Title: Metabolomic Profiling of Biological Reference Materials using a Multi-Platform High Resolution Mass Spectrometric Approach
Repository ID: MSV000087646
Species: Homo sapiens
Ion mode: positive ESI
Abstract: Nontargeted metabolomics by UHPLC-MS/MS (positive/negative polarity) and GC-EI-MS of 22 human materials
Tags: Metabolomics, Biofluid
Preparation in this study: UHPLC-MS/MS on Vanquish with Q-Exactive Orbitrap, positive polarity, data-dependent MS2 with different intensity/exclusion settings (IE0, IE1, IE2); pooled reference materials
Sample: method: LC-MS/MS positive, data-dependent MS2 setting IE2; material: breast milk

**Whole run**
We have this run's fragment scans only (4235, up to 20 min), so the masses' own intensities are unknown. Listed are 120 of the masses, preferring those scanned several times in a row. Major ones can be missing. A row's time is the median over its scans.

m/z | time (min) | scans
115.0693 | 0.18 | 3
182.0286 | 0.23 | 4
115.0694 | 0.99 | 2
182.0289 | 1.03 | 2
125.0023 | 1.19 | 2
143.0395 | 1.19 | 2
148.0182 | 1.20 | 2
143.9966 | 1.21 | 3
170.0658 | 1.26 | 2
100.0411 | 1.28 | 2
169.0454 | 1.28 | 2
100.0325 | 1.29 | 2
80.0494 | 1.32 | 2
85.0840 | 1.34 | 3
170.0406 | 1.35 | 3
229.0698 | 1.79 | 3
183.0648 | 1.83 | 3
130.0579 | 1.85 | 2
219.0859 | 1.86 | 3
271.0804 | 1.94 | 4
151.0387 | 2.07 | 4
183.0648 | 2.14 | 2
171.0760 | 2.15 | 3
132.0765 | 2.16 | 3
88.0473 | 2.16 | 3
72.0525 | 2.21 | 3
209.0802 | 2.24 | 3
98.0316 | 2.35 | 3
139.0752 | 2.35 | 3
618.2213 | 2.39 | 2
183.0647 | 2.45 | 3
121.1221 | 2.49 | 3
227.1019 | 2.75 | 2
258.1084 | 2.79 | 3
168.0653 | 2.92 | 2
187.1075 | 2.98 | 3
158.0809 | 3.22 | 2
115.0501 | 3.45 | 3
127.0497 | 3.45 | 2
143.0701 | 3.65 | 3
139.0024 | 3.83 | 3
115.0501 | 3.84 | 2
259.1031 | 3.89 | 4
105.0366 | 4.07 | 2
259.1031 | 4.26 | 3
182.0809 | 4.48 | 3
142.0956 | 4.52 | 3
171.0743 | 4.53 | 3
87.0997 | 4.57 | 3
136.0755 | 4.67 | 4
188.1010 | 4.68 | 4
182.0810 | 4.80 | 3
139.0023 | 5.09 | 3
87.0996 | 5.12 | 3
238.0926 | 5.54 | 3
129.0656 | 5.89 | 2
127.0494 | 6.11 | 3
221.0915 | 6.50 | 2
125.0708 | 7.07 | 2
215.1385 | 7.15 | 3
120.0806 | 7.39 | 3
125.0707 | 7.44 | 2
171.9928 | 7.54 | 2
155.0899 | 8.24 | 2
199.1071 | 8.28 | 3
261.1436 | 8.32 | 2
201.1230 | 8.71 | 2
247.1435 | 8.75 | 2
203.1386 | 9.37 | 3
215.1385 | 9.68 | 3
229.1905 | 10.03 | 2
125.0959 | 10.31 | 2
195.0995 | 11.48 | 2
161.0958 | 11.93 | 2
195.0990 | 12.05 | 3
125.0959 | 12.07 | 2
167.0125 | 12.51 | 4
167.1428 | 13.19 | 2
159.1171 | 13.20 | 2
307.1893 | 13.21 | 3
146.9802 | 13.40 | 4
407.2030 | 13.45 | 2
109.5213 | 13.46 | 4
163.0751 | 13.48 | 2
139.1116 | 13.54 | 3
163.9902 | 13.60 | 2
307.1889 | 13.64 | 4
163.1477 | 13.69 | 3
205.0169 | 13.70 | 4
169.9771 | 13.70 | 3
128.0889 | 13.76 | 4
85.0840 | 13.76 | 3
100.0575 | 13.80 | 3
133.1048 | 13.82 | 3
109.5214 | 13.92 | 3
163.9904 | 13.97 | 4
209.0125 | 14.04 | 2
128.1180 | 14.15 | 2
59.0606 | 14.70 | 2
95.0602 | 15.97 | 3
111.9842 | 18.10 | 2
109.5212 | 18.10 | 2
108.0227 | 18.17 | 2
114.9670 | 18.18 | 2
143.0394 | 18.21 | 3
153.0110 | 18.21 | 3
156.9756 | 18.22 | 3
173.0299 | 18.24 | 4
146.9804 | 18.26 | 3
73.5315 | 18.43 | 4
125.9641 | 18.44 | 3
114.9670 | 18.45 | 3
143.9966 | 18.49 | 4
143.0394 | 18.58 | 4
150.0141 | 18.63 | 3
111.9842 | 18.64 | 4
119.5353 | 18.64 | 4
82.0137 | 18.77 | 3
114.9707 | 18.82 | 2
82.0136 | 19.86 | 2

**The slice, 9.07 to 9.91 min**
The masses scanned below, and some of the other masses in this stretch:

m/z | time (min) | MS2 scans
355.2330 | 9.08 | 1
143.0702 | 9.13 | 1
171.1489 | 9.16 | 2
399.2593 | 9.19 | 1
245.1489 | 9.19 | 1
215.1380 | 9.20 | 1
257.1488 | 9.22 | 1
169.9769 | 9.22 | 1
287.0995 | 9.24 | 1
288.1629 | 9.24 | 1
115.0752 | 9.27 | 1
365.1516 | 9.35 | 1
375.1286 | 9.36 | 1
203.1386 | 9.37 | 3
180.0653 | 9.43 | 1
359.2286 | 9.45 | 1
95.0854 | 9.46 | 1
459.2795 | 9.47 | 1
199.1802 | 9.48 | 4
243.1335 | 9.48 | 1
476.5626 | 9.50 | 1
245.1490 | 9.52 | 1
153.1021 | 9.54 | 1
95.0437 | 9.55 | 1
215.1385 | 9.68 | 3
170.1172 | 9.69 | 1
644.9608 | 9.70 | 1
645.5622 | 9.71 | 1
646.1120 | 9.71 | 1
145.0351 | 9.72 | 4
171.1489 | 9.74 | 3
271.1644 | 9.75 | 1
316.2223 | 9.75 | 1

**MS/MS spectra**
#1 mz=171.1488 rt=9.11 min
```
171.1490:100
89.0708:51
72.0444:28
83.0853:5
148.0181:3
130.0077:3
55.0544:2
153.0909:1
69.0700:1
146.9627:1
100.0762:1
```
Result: Likely formula C9H18N2O ([M+H]+, ion C9H19N2O+).
Peak assignments:
  72.0444 C3H6NO+ (C6H13N lost)
  83.0853 C6H11+ (C3H8N2O lost)
  89.0708 C3H9N2O+ (C6H10 lost)
  171.1490 precursor
Ranked candidates for C9H18N2O [M+H]+:
  38% 3-Cyclohexyl-1,1-dimethylurea, CN(C)C(=O)NC1CCCCC1
  62% something else

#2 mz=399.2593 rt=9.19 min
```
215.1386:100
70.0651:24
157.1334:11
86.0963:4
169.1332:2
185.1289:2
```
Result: Likely formula C19H34N4O5 ([M+H]+, ion C19H35N4O5+). Likely class: Polypeptides.
Peak assignments:
  70.0651 C4H8N+
  86.0963 C5H12N+
  157.1334 C8H17N2O+
  215.1386 C10H19N2O3+ (C9H16N2O2 lost)
Ranked candidates for C19H34N4O5 [M+H]+:
  7% CCC(C)C(NC(=O)C(C)N)C(=O)N1CCCC1C(=O)NC(C(=O)O)C(C)C (in silico)
  4% CC(C)CC(NC(=O)C(C)N)C(=O)N1CCCC1C(=O)NC(C(=O)O)C(C)C (in silico)
  4% CC(C)CC(N)C(=O)NC(C)C(=O)N1CCCC1C(=O)NC(C(=O)O)C(C)C (in silico)
  3% CCC(C)C(N)C(=O)NC(C)C(=O)N1CCCC1C(=O)NC(C(=O)O)C(C)C (in silico)
  82% something else

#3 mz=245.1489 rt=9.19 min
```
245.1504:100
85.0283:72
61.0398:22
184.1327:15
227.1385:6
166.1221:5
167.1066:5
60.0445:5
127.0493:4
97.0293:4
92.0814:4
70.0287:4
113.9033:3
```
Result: The ion is C11H21N2O4+.
Peak assignments:
  60.0445 C2H6NO+ (C9H15NO3 lost)
  70.0287 C3H4NO+ (C8H17NO3 lost)
  85.0283 C4H5O2+ (C7H16N2O2 lost)
  97.0293 C5H5O2+ (C6H16N2O2 lost)
  127.0493 C5H7N2O2+ (C6H14O2 lost)
  166.1221 C10H16NO+ (CH5NO3 lost)
  167.1066 C10H15O2+ (CH6N2O2 lost)
  184.1327 C10H18NO2+ (CH3NO2 lost)
  227.1385 C11H19N2O3+ (H2O lost)
  245.1504 precursor

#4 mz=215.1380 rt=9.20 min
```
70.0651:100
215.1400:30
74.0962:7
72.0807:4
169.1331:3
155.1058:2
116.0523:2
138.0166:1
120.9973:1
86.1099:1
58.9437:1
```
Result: The ion is C10H19N2O3+. Likely class: Carboxylic acids and derivatives. May be an in-source fragment.
Peak assignments:
  70.0651 C4H8N+ (C6H11NO3 lost)
  72.0807 C4H10N+ (C6H9NO3 lost)
  74.0962 C4H12N+ (C6H7NO3 lost)
  215.1400 precursor

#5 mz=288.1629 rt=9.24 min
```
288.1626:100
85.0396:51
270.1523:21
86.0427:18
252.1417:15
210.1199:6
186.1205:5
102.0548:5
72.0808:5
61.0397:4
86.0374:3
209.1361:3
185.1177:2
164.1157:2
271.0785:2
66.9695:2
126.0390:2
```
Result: Mass differences fit H2O to 270.1523, 2 H2O to 252.1417. Fragments with one fitting formula: 102.0548 C4H8NO2+, 85.0396 C3H5N2O+, 72.0808 C4H10N+. Formula: undetermined. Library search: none.

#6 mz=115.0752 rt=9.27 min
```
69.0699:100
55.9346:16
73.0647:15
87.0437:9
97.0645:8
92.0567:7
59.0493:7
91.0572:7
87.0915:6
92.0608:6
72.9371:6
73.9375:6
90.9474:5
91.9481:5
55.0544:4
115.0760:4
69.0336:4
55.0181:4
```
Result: Likely formula C6H10O2 ([M+H]+, ion C6H11O2+).
Peak assignments:
  55.0544 C4H7+ (C2H4O2 lost)
  59.0493 C3H7O+ (C3H4O lost)
  69.0699 C5H9+ (CH2O2 lost)
  73.0647 C4H9O+ (C2H2O lost)
  87.0437 C4H7O2+ (C2H4 lost)
  97.0645 C6H9O+ (H2O lost)
  115.0760 precursor
Ranked candidates for C6H10O2 [M+H]+:
  25% Caprolactone, O=C1CCCCCO1
  8% 5-Hexanolide, CC1CCCC(=O)O1
  5% Gamma-Caprolactone, CCC1CCC(=O)O1
  62% something else

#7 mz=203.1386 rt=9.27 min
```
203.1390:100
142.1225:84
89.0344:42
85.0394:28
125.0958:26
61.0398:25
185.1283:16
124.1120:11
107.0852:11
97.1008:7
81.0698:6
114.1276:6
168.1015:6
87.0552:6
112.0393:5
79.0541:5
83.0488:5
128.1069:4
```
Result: Likely formula C9H18N2O3 ([M+H]+, ion C9H19N2O3+).
Peak assignments:
  79.0541 C6H7+
  81.0698 C6H9+ (C3H10N2O3 lost)
  83.0488 C5H7O+ (C4H12N2O2 lost)
  85.0394 C3H5N2O+ (C6H14O2 lost)
  87.0552 C3H7N2O+ (C6H12O2 lost)
  89.0344 C2H5N2O2+ (C7H14O lost)
  97.1008 C7H13+ (C2H6N2O3 lost)
  107.0852 C8H11+
  114.1276 C7H16N+ (C2H3NO3 lost)
  124.1120 C8H14N+ (CH5NO3 lost)
  125.0958 C8H13O+ (CH6N2O2 lost)
  128.1069 C7H14NO+ (C2H5NO2 lost)
  142.1225 C8H16NO+ (CH3NO2 lost)
  168.1015 C9H14NO2+ (H2O + NH3 lost)
  185.1283 C9H17N2O2+ (H2O lost)
  203.1390 precursor

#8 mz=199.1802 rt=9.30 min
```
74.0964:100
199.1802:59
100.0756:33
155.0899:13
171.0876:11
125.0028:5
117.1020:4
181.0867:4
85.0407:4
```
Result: Likely formula C11H22N2O ([M+H]+, ion C11H23N2O+). Likely class: Organic carbonic acids and derivatives.
Peak assignments:
  74.0964 C4H12N+ (C7H11NO lost)
  100.0756 C5H10NO+ (C6H13N lost)
  117.1020 C5H13N2O+ (C6H10 lost)
  199.1802 precursor
Ranked candidates for C11H22N2O [M+H]+:
  20% 3-cyclohexyl-1,1-diethylurea, CCN(CC)C(=O)NC1CCCCC1
  4% 3-(cyclopentylmethyl)-1,1-diethylurea, CCN(CC)C(=O)NCC1CCCC1
  76% something else

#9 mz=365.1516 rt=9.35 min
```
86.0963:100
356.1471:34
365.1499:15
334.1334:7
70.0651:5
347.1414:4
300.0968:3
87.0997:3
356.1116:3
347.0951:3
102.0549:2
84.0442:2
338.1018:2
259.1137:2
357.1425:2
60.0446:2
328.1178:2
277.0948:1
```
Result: Fragments with one fitting formula: 86.0963 C5H12N+, 70.0651 C4H8N+. Possible markers: 86.0963 (leucine or isoleucine immonium). Formula: undetermined. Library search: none.

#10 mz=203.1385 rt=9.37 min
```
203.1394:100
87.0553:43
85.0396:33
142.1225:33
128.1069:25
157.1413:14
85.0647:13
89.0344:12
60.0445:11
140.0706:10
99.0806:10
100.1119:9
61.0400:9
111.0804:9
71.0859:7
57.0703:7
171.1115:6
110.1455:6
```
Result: The ion is C9H19N2O3+.
Peak assignments:
  57.0703 C4H9+ (C5H10N2O3 lost)
  60.0445 C2H6NO+ (C7H13NO2 lost)
  71.0859 C5H11+ (C4H8N2O3 lost)
  85.0396 C3H5N2O+ (C6H14O2 lost)
  85.0647 C5H9O+ (C4H10N2O2 lost)
  87.0553 C3H7N2O+ (C6H12O2 lost)
  89.0344 C2H5N2O2+ (C7H14O lost)
  99.0806 C6H11O+ (C3H8N2O2 lost)
  100.1119 C6H14N+ (C3H5NO3 lost)
  111.0804 C7H11O+ (C2H8N2O2 lost)
  128.1069 C7H14NO+ (C2H5NO2 lost)
  140.0706 C7H10NO2+
  142.1225 C8H16NO+ (CH3NO2 lost)
  203.1394 precursor

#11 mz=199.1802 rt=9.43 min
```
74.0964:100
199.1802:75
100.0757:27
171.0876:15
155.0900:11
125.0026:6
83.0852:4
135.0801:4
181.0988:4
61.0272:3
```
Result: Likely formula C11H22N2O ([M+H]+, ion C11H23N2O+). Likely class: Organic carbonic acids and derivatives.
Peak assignments:
  74.0964 C4H12N+ (C7H11NO lost)
  83.0852 C6H11+ (C5H12N2O lost)
  100.0757 C5H10NO+ (C6H13N lost)
  199.1802 precursor
Ranked candidates for C11H22N2O [M+H]+:
  20% 3-cyclohexyl-1,1-diethylurea, CCN(CC)C(=O)NC1CCCCC1
  4% 3-(cyclopentylmethyl)-1,1-diethylurea, CCN(CC)C(=O)NCC1CCCC1
  76% something else

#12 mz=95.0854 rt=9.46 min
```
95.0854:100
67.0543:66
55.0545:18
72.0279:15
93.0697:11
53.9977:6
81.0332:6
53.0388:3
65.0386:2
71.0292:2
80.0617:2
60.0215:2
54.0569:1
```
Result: Tentative composition C7H11+. May be an in-source fragment.
Peak assignments:
  53.0388 C4H5+ (C3H6 lost)
  55.0545 C4H7+ (C3H4 lost)
  67.0543 C5H7+ (C2H4 lost)
  95.0854 precursor

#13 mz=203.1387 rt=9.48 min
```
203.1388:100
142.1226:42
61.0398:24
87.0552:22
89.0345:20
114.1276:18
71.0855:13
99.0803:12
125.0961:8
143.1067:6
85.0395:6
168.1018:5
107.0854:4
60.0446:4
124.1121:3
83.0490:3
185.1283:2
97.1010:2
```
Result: The ion is C9H19N2O3+.
Peak assignments:
  60.0446 C2H6NO+ (C7H13NO2 lost)
  71.0855 C5H11+ (C4H8N2O3 lost)
  83.0490 C5H7O+ (C4H12N2O2 lost)
  85.0395 C3H5N2O+ (C6H14O2 lost)
  87.0552 C3H7N2O+ (C6H12O2 lost)
  89.0345 C2H5N2O2+ (C7H14O lost)
  97.1010 C7H13+ (C2H6N2O3 lost)
  99.0803 C6H11O+ (C3H8N2O2 lost)
  107.0854 C8H11+
  114.1276 C7H16N+ (C2H3NO3 lost)
  124.1121 C8H14N+ (CH5NO3 lost)
  125.0961 C8H13O+ (CH6N2O2 lost)
  142.1226 C8H16NO+ (CH3NO2 lost)
  143.1067 C8H15O2+ (CH4N2O lost)
  168.1018 C9H14NO2+ (H2O + NH3 lost)
  185.1283 C9H17N2O2+ (H2O lost)
  203.1388 precursor

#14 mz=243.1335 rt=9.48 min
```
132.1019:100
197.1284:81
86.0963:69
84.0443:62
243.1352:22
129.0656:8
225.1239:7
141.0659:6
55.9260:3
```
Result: Likely formula C11H18N2O4 ([M+H]+, ion C11H19N2O4+). Likely class: Carboxylic acids and derivatives.
Peak assignments:
  84.0443 C4H6NO+ (C7H13NO3 lost)
  86.0963 C5H12N+ (C6H7NO4 lost)
  129.0656 C5H9N2O2+ (C6H10O2 lost)
  132.1019 C6H14NO2+ (C5H5NO2 lost)
  141.0659 C6H9N2O2+ (C5H10O2 lost)
  197.1284 C10H17N2O2+ (CH2O2 lost)
  225.1239 C11H17N2O3+ (H2O lost)
  243.1352 precursor
Ranked candidates for C11H18N2O4 [M+H]+:
  6% 3-(5-butan-2-yl-3,6-dioxopiperazin-2-yl)propanoic acid, CCC(C)C1NC(=O)C(CCC(=O)O)NC1=O
  6% PyroglutamylIsoleucine, CCC(C)C(NC(=O)C1CCC(=O)N1)C(=O)O
  5% Pyroglutamylleucine, CC(C)CC(NC(=O)C1CCC(=O)N1)C(=O)O
  83% something else

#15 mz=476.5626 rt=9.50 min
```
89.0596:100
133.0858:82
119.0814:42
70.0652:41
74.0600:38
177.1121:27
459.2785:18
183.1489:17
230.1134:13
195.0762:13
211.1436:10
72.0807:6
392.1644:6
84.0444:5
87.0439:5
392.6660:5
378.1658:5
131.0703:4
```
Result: Fragments with one fitting formula: 133.0858 C6H13O3+, 119.0814 C4H11N2O2+, 89.0596 C4H9O2+, 87.0439 C4H7O2+, 84.0444 C4H6NO+, 74.0600 C3H8NO+, 72.0807 C4H10N+, 70.0652 C4H8N+. Possible markers: 133.0858 (polyethylene glycol unit), 89.0596 (polyethylene glycol unit), 70.0652 (proline immonium). Formula: undetermined. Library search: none.

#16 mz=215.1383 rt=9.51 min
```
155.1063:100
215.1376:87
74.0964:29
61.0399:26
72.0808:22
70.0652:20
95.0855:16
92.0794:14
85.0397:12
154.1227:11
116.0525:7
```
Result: Likely formula C10H18N2O3 ([M+H]+, ion C10H19N2O3+).
Peak assignments:
  70.0652 C4H8N+ (C6H11NO3 lost)
  72.0808 C4H10N+ (C6H9NO3 lost)
  74.0964 C4H12N+ (C6H7NO3 lost)
  85.0397 C3H5N2O+ (C7H14O2 lost)
  95.0855 C7H11+ (C3H8N2O3 lost)
  154.1227 C9H16NO+ (CH3NO2 lost)
  155.1063 C9H15O2+ (CH4N2O lost)
  215.1376 precursor
Ranked candidates for C10H18N2O3 [M+H]+:
  22% Dethiobiotin, CC1NC(=O)NC1CCCCCC(=O)O
  78% something else

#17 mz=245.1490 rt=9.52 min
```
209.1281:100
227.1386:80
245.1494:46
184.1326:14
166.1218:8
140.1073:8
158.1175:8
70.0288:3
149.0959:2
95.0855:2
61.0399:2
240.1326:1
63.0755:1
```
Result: Likely formula C11H20N2O4 ([M+H]+, ion C11H21N2O4+).
Peak assignments:
  140.1073 C8H14NO+ (C3H7NO3 lost)
  158.1175 C8H16NO2+ (C3H5NO2 lost)
  166.1218 C10H16NO+ (CH5NO3 lost)
  184.1326 C10H18NO2+ (CH3NO2 lost)
  209.1281 C11H17N2O2+ (2 H2O lost)
  227.1386 C11H19N2O3+ (H2O lost)
  245.1494 precursor

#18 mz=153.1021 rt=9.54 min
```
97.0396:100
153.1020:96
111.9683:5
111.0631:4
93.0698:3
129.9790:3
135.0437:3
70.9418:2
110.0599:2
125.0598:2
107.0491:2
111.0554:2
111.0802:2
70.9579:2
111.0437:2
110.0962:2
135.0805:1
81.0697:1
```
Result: The ion is C8H13N2O+.
Peak assignments:
  97.0396 C4H5N2O+ (C4H8 lost)
  153.1020 precursor

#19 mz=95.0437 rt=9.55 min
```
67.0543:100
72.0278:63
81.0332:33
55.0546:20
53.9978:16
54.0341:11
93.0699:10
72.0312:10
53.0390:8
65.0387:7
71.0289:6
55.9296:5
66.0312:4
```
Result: Formula: undetermined. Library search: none.

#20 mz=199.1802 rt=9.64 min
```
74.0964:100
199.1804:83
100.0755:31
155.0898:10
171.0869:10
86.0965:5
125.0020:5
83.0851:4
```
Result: Likely formula C11H22N2O ([M+H]+, ion C11H23N2O+). Likely class: Organic carbonic acids and derivatives.
Peak assignments:
  74.0964 C4H12N+ (C7H11NO lost)
  83.0851 C6H11+ (C5H12N2O lost)
  86.0965 C5H12N+ (C6H11NO lost)
  100.0755 C5H10NO+ (C6H13N lost)
  199.1804 precursor
Ranked candidates for C11H22N2O [M+H]+:
  20% 3-cyclohexyl-1,1-diethylurea, CCN(CC)C(=O)NC1CCCCC1
  4% 3-(cyclopentylmethyl)-1,1-diethylurea, CCN(CC)C(=O)NCC1CCCC1
  76% something else

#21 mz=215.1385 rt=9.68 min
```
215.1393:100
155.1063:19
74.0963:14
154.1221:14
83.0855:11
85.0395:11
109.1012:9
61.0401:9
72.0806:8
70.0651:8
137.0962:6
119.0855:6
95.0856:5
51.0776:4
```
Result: Likely formula C10H18N2O3 ([M+H]+, ion C10H19N2O3+).
Peak assignments:
  70.0651 C4H8N+ (C6H11NO3 lost)
  72.0806 C4H10N+ (C6H9NO3 lost)
  74.0963 C4H12N+ (C6H7NO3 lost)
  83.0855 C6H11+ (C4H8N2O3 lost)
  85.0395 C3H5N2O+ (C7H14O2 lost)
  95.0856 C7H11+ (C3H8N2O3 lost)
  109.1012 C8H13+ (C2H6N2O3 lost)
  119.0855 C9H11+
  137.0962 C9H13O+ (CH6N2O2 lost)
  154.1221 C9H16NO+ (CH3NO2 lost)
  155.1063 C9H15O2+ (CH4N2O lost)
  215.1393 precursor
Ranked candidates for C10H18N2O3 [M+H]+:
  22% Dethiobiotin, CC1NC(=O)NC1CCCCCC(=O)O
  78% something else

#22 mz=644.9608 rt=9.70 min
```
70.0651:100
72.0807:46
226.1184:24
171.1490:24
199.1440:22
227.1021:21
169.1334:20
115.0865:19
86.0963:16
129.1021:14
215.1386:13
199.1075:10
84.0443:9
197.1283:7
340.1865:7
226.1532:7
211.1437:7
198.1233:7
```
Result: Fragments with one fitting formula: 171.1490 C9H19N2O+, 169.1334 C9H17N2O+, 129.1021 C6H13N2O+, 115.0865 C5H11N2O+, 86.0963 C5H12N+, 84.0443 C4H6NO+, 72.0807 C4H10N+, 70.0651 C4H8N+. Possible markers: 86.0963 (leucine or isoleucine immonium), 70.0651 (proline immonium). Formula: undetermined. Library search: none.

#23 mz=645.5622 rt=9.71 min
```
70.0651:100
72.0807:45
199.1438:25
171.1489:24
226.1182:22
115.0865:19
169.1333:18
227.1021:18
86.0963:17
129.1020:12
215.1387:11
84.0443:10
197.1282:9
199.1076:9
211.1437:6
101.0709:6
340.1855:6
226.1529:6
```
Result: Fragments with one fitting formula: 171.1489 C9H19N2O+, 169.1333 C9H17N2O+, 129.1020 C6H13N2O+, 115.0865 C5H11N2O+, 101.0709 C4H9N2O+, 86.0963 C5H12N+, 84.0443 C4H6NO+, 72.0807 C4H10N+, 70.0651 C4H8N+. Possible markers: 86.0963 (leucine or isoleucine immonium), 70.0651 (proline immonium). Formula: undetermined. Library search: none.

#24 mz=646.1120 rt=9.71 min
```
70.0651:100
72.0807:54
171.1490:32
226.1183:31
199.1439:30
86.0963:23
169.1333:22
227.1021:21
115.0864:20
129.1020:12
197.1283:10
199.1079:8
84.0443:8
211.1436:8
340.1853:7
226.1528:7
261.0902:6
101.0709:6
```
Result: Fragments with one fitting formula: 171.1490 C9H19N2O+, 169.1333 C9H17N2O+, 129.1020 C6H13N2O+, 115.0864 C5H11N2O+, 101.0709 C4H9N2O+, 86.0963 C5H12N+, 84.0443 C4H6NO+, 72.0807 C4H10N+, 70.0651 C4H8N+. Possible markers: 86.0963 (leucine or isoleucine immonium), 70.0651 (proline immonium). Formula: undetermined. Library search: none.

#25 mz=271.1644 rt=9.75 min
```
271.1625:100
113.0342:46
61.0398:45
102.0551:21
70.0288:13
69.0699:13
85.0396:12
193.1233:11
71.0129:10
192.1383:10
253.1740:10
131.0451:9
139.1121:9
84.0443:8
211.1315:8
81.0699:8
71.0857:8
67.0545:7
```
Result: Tentative composition C13H23N2O4+. This ion alone may not settle the call.
Peak assignments:
  67.0545 C5H7+
  69.0699 C5H9+
  70.0288 C3H4NO+
  71.0129 C3H3O2+
  71.0857 C5H11+
  81.0699 C6H9+ (C7H14N2O4 lost)
  84.0443 C4H6NO+ (C9H17NO3 lost)
  85.0396 C3H5N2O+ (C10H18O3 lost)
  102.0551 C4H8NO2+ (C9H15NO2 lost)
  113.0342 C4H5N2O2+ (C9H18O2 lost)
  131.0451 C4H7N2O3+ (C9H16O lost)
  139.1121 C9H15O+ (C4H8N2O3 lost)
  192.1383 C12H18NO+ (CH5NO3 lost)
  271.1625 precursor

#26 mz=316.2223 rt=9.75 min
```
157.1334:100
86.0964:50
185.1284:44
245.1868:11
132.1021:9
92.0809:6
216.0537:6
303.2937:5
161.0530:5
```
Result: Likely formula C15H29N3O4 ([M+H]+, ion C15H30N3O4+).
Peak assignments:
  86.0964 C5H12N+
  132.1021 C6H14NO2+ (C9H16N2O2 lost)
  157.1334 C8H17N2O+ (C7H13NO3 lost)
  185.1284 C9H17N2O2+ (C6H13NO2 lost)
Ranked candidates for C15H29N3O4 [M+H]+:
  8% Ala-Ile-Ile, CCC(C)C(NC(=O)C(NC(=O)C(C)N)C(C)CC)C(=O)O
  6% Ala-Ile-Leu, CCC(C)C(NC(=O)C(C)N)C(=O)NC(CC(C)C)C(=O)O
  5% Ala-Leu-Ile, CCC(C)C(NC(=O)C(CC(C)C)NC(=O)C(C)N)C(=O)O
  3% Ala-Leu-Leu, CC(C)CC(NC(=O)C(CC(C)C)NC(=O)C(C)N)C(=O)O
  78% something else

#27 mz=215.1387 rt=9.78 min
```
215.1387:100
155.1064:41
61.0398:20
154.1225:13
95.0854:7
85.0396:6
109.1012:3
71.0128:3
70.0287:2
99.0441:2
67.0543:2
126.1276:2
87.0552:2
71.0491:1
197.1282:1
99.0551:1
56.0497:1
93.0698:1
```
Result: [M+H]+ of C10H18N2O3; best candidate, uncertain: Dethiobiotin, CC1NC(=O)NC1CCCCCC(=O)O.
Peak assignments:
  67.0543 C5H7+ (C5H12N2O3 lost)
  70.0287 C3H4NO+ (C7H15NO2 lost)
  71.0128 C3H3O2+ (C7H16N2O lost)
  85.0396 C3H5N2O+ (C7H14O2 lost)
  95.0854 C7H11+ (C3H8N2O3 lost)
  99.0441 C5H7O2+ (C5H12N2O lost)
  109.1012 C8H13+ (C2H6N2O3 lost)
  126.1276 C8H16N+ (C2H3NO3 lost)
  154.1225 C9H16NO+ (CH3NO2 lost)
  155.1064 C9H15O2+ (CH4N2O lost)
  215.1387 precursor
Ranked candidates for C10H18N2O3 [M+H]+:
  59% Dethiobiotin, CC1NC(=O)NC1CCCCCC(=O)O
  41% something else

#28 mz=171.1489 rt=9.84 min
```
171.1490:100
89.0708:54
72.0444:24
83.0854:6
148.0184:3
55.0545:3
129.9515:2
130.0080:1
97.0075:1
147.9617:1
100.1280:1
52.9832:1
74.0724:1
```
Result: Likely formula C9H18N2O ([M+H]+, ion C9H19N2O+).
Peak assignments:
  55.0545 C4H7+ (C5H12N2O lost)
  72.0444 C3H6NO+ (C6H13N lost)
  83.0854 C6H11+ (C3H8N2O lost)
  89.0708 C3H9N2O+ (C6H10 lost)
  171.1490 precursor
Ranked candidates for C9H18N2O [M+H]+:
  38% 3-Cyclohexyl-1,1-dimethylurea, CN(C)C(=O)NC1CCCCC1
  62% something else

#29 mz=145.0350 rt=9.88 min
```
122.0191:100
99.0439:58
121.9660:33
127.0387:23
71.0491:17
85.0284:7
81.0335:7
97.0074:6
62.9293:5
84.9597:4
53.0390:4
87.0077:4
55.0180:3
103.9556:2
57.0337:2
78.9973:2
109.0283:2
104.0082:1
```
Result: Fragments with one fitting formula: 99.0439 C5H7O2+, 85.0284 C4H5O2+, 71.0491 C4H7O+. Formula: undetermined. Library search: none.

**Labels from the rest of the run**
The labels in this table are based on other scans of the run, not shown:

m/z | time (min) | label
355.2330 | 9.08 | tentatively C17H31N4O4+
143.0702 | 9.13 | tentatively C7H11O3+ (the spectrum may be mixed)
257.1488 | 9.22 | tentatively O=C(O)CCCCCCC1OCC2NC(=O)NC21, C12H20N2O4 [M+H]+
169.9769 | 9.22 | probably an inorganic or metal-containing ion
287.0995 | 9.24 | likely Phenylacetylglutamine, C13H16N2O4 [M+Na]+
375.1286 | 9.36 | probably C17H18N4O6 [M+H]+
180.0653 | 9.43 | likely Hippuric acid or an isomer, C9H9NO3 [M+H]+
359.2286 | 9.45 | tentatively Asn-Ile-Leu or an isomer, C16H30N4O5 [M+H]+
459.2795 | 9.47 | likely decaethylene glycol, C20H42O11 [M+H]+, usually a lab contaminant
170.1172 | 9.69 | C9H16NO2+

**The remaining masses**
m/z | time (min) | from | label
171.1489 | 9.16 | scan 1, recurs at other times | probably C9H18N2O [M+H]+ (perhaps background, or a peak's tail)
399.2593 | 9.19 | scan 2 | probably C19H34N4O5 [M+H]+
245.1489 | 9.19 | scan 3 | C11H21N2O4+
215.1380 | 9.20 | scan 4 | C10H19N2O3+
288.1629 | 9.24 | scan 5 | no label
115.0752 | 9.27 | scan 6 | probably C6H10O2 [M+H]+
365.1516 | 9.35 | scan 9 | no label
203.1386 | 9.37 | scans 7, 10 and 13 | probably C9H18N2O3 [M+H]+
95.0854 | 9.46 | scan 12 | tentatively C7H11+
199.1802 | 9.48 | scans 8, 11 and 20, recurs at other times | probably C11H22N2O [M+H]+ (perhaps background, or a peak's tail)
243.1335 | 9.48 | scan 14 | probably C11H18N2O4 [M+H]+
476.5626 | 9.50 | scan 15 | no label
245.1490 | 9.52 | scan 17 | probably C11H20N2O4 [M+H]+
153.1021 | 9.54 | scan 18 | C8H13N2O+
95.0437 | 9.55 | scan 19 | no label
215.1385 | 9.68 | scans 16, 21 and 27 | tentatively Dethiobiotin, C10H18N2O3 [M+H]+
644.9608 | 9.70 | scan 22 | no label
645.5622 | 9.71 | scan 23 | no label
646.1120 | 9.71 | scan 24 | no label
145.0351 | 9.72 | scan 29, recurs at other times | no label (perhaps background, or a peak's tail)
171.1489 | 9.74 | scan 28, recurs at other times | probably C9H18N2O [M+H]+ (perhaps background, or a peak's tail)
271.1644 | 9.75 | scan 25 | tentatively C13H23N2O4+
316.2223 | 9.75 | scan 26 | probably C15H29N3O4 [M+H]+